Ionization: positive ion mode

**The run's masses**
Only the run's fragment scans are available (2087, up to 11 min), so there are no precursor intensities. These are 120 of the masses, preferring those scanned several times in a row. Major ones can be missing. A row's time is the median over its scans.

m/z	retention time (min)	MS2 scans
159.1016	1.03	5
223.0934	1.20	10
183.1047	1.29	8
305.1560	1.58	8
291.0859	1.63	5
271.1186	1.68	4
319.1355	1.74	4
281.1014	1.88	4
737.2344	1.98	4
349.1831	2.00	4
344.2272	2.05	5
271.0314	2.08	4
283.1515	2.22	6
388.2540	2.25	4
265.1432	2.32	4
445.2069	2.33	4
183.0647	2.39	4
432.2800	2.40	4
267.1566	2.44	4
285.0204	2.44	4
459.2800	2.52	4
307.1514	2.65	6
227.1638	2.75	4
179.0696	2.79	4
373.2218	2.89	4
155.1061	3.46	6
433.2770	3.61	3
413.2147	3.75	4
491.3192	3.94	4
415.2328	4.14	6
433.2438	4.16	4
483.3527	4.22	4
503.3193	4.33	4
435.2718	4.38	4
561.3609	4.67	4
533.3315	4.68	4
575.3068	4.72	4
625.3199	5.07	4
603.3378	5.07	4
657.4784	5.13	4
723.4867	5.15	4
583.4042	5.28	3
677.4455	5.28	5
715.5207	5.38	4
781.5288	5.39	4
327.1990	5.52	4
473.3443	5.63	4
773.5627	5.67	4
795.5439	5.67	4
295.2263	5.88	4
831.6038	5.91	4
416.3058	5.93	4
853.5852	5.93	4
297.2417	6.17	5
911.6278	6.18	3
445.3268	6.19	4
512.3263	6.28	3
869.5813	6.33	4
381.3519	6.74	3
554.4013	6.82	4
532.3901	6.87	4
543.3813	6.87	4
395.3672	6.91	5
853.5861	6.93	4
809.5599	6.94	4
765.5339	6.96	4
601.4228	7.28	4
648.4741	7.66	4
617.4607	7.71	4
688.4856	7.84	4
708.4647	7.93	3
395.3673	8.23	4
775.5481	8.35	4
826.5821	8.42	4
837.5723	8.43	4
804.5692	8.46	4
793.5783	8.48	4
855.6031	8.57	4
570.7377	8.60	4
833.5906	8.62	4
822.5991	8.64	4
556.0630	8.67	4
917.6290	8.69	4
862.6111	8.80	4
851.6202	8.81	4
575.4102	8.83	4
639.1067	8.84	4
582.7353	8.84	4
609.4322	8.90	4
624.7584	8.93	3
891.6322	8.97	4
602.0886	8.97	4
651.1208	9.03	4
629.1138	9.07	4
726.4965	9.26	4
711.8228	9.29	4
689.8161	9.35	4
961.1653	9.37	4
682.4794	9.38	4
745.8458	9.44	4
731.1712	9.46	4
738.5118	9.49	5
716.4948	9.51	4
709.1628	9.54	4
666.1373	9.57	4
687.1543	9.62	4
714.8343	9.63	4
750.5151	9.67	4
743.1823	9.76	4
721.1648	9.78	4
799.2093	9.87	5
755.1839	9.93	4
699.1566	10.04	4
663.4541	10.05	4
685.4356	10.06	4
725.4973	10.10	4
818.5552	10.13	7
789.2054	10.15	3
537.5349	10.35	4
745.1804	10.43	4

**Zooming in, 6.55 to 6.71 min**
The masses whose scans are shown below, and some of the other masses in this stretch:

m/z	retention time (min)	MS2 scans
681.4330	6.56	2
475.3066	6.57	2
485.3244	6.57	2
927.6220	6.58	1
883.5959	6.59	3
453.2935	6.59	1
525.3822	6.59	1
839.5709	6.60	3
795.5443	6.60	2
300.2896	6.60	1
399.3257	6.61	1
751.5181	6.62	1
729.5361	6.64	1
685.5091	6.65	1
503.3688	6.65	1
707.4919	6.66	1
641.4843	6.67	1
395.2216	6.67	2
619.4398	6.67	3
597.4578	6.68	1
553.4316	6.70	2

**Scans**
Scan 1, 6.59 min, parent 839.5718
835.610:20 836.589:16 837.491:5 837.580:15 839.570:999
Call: Tentative composition C41H84NaO15+. Another ion of the same compound would help confirm this.

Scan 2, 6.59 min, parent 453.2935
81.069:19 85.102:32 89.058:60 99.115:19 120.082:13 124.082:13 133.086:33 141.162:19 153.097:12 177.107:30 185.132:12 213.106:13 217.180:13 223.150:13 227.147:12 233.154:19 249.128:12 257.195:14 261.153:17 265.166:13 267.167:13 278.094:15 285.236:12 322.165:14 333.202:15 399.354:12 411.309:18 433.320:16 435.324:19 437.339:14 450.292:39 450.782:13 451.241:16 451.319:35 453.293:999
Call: Fragments with one fitting formula: 133.086 C6H13O3+, 81.069 C6H9+. Often a marker: 133.086 (polyethylene glycol unit); isomers are possible. Formula: undetermined. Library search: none.

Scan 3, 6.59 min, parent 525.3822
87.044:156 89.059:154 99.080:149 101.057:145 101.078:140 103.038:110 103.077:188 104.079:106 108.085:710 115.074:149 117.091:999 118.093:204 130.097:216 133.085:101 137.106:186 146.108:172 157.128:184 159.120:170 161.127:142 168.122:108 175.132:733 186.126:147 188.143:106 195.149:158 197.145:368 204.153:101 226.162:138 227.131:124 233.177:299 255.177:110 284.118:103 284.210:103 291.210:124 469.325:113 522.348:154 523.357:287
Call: Fragments with one fitting formula: 130.097 C5H12N3O+, 117.091 C6H13O2+, 103.038 C4H7O3+, 99.080 C6H11O+, 87.044 C4H7O2+. Formula: undetermined. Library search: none.

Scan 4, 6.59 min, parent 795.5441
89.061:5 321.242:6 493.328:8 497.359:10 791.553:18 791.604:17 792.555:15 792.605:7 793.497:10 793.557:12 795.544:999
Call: Tentative composition C39H80NaO14+. Another ion of the same compound would help confirm this.

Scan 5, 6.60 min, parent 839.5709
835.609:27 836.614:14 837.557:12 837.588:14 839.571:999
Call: Tentative composition C41H84NaO15+. Another ion of the same compound would help confirm this.

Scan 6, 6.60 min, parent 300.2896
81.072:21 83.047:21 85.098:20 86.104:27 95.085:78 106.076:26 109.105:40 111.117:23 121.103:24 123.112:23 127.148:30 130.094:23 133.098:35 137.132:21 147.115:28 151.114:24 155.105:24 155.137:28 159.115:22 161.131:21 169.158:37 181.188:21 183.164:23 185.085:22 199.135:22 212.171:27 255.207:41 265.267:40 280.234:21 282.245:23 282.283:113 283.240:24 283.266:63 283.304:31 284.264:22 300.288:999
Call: The ion is C18H38NO2+.

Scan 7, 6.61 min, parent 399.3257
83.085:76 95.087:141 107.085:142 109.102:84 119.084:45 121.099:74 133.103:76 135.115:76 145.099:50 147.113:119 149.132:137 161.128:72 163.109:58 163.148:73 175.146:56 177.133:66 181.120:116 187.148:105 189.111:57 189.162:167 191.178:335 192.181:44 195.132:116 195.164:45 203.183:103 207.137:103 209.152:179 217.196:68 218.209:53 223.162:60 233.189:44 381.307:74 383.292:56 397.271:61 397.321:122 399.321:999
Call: Fragments with one fitting formula: 163.148 C12H19+, 161.128 C7H17N2O2+, 149.132 C11H17+, 147.113 C6H15N2O2+, 107.085 C8H11+, 83.085 C6H11+. Formula: undetermined. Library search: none.

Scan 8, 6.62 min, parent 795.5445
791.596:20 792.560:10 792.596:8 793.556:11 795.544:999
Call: Tentative composition C39H80NaO14+. Another ion of the same compound would help confirm this.

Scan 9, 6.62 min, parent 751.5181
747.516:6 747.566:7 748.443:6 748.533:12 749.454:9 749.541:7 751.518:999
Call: Tentative composition C37H76NaO13+. Another ion of the same compound would help confirm this.

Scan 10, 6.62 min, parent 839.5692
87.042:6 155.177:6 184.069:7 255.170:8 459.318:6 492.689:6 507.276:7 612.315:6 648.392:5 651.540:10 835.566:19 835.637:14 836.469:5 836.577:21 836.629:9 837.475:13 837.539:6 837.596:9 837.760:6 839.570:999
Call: Tentative composition C41H84NaO15+. Another ion of the same compound would help confirm this.

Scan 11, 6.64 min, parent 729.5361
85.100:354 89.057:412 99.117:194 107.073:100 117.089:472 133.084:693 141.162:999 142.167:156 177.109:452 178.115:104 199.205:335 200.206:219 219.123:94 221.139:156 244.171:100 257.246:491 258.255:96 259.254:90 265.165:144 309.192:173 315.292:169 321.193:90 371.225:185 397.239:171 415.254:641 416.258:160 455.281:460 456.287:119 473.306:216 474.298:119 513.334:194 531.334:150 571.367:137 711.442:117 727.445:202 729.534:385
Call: Tentative composition C37H77O13+. A better scan would help confirm this. Much of the strong signal is not assigned to this ion.

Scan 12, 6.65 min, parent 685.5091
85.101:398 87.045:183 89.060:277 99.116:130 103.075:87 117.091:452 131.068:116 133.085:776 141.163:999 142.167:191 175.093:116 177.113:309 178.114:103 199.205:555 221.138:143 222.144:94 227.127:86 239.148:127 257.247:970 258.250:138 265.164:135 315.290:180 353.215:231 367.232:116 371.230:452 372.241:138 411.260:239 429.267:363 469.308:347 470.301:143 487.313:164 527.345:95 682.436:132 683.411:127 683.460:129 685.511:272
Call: Likely formula C35H72O12 ([M+H]+, ion C35H73O12+). Estimated probability 0.82.
Assigned peaks: 85.101 C6H13+ | 89.060 C4H9O2+ | 99.116 C7H15+ | 103.075 C5H11O2+ | 117.091 C6H13O2+ | 133.085 C6H13O3+ | 141.163 C10H21+ | 199.205 C13H27O+ | 221.138 C10H21O5+ | 227.127 C12H19O4+ | 239.148 C10H23O6+ | 257.247 C16H33O2+ | 265.164 C12H25O6+ | 315.290 C19H39O3+ | 353.215 C16H33O8+ | 367.232 C17H35O8+ | 429.267 C19H41O10+ | 685.511 C35H73O12+ precursor
Candidates for C35H72O12 [M+H]+, with the chance of each: CCCCCCCCCCOCC(C)OCC(C)OCC(C)OCCOCCOCCOCCOCCOCCOCCOCCO (in silico) 0.21 | not listed 0.79

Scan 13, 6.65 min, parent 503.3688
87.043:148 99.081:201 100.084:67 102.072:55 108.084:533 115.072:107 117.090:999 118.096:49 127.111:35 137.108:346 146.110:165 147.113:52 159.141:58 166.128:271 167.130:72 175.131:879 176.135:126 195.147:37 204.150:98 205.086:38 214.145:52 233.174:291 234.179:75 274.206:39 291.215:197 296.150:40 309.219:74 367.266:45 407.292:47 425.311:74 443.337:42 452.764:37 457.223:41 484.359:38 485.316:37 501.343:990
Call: Fragments with one fitting formula: 117.090 C6H13O2+, 99.081 C6H11O+. Formula: undetermined. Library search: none.

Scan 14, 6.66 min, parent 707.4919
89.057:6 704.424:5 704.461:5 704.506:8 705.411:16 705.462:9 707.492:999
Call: Elutes with scan 12, and together they fit one molecule, C35H72O12, as [M+H]+ there and [M+Na]+ here. So this ion is probably C35H72NaO12+.

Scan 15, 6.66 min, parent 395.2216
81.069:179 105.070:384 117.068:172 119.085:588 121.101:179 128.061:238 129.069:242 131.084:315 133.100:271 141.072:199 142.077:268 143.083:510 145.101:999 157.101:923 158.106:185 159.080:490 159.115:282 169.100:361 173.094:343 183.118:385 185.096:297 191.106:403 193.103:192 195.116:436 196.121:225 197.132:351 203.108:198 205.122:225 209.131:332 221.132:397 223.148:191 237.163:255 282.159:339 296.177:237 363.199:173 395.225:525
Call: Fragments with one fitting formula: 169.100 C13H13+, 157.101 C12H13+, 145.101 C11H13+, 133.100 C10H13+, 121.101 C9H13+, 119.085 C9H11+, 105.070 C8H9+, 81.069 C6H9+. Formula: undetermined. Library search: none. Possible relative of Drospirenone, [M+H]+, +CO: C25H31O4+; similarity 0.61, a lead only.

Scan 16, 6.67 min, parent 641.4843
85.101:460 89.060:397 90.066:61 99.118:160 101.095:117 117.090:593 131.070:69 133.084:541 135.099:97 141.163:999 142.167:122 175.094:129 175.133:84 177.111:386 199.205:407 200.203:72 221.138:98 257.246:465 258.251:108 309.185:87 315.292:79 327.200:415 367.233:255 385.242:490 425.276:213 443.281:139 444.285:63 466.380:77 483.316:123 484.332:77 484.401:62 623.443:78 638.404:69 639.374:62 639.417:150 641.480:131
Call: [M+H]+ of C33H68O11; a weak lead is CCCCCCCCCCOCC(C)OCC(C)OCC(C)OCCOCCOCCOCCOCCOCCOCCO or something close to it. Estimated probability 0.61. Likely class: Organooxygen compounds.
Assigned peaks: 85.101 C6H13+ | 89.060 C4H9O2+ | 101.095 C6H13O+ | 117.090 C6H13O2+ | 131.070 C6H11O3+ | 141.163 C10H21+ | 175.133 C9H19O3+ | 199.205 C13H27O+ | 221.138 C10H21O5+ | 257.246 C16H33O2+ | 309.185 C21H25O2+ | 327.200 C14H31O8+ | 367.233 C17H35O8+ | 385.242 C17H37O9+ | 483.316 C23H47O10+ loss of C10H22O | 641.480 C33H69O11+ precursor

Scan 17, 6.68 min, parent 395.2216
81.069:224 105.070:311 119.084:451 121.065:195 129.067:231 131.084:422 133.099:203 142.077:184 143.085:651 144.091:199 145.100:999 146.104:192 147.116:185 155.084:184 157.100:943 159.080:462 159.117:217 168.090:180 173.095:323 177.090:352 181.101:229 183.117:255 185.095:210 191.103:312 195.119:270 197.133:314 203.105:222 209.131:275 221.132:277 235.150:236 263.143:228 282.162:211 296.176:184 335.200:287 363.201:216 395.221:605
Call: The ion is C25H31O4+.

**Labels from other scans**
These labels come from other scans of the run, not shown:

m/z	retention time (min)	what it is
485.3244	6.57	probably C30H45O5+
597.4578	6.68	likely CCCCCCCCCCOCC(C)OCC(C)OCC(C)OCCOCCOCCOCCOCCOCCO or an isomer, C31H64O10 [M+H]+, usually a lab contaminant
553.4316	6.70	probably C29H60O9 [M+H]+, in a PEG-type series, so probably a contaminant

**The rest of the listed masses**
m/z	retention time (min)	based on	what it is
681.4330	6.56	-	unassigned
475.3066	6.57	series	probably a PEG-type polymer or detergent, one of a series with steps of C2H4O
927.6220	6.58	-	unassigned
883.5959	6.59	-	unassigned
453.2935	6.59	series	probably a PEG-type polymer or detergent, one of a series with steps of C2H4O
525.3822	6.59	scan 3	unassigned
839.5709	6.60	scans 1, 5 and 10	tentatively C41H84NaO15+
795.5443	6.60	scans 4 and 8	tentatively C39H80NaO14+
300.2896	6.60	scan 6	probably C18H38NO2+
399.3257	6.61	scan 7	unassigned
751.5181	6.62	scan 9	tentatively C37H76NaO13+
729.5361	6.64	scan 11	tentatively C37H77O13+ (the spectrum may be mixed), in a PEG-type series, so probably a contaminant
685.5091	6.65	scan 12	probably C35H72O12 [M+H]+, in a PEG-type series, so probably a contaminant
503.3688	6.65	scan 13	unassigned
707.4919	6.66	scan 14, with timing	probably [M+Na]+ of the molecule that gives 685.5091 (C35H72O12), in a PEG-type series, so probably a contaminant
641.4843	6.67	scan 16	tentatively CCCCCCCCCCOCC(C)OCC(C)OCC(C)OCCOCCOCCOCCOCCOCCOCCO or an isomer, C33H68O11 [M+H]+, usually a lab contaminant
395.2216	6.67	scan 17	probably C25H31O4+
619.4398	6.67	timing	probably [M+Na]+ of the molecule that gives 597.4578 (C31H64O10), usually a lab contaminant

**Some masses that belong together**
- At 6.65 min, 2 masses probably come from one molecule, C35H72O12, in a PEG-type series, so probably a contaminant: 685.5091 [M+H]+ and 707.4919 [M+Na]+.
- At 6.68 min, 2 masses probably come from one molecule, likely CCCCCCCCCCOCC(C)OCC(C)OCC(C)OCCOCCOCCOCCOCCOCCO or an isomer (C31H64O10), usually a lab contaminant: 597.4578 [M+H]+ and 619.4398 [M+Na]+.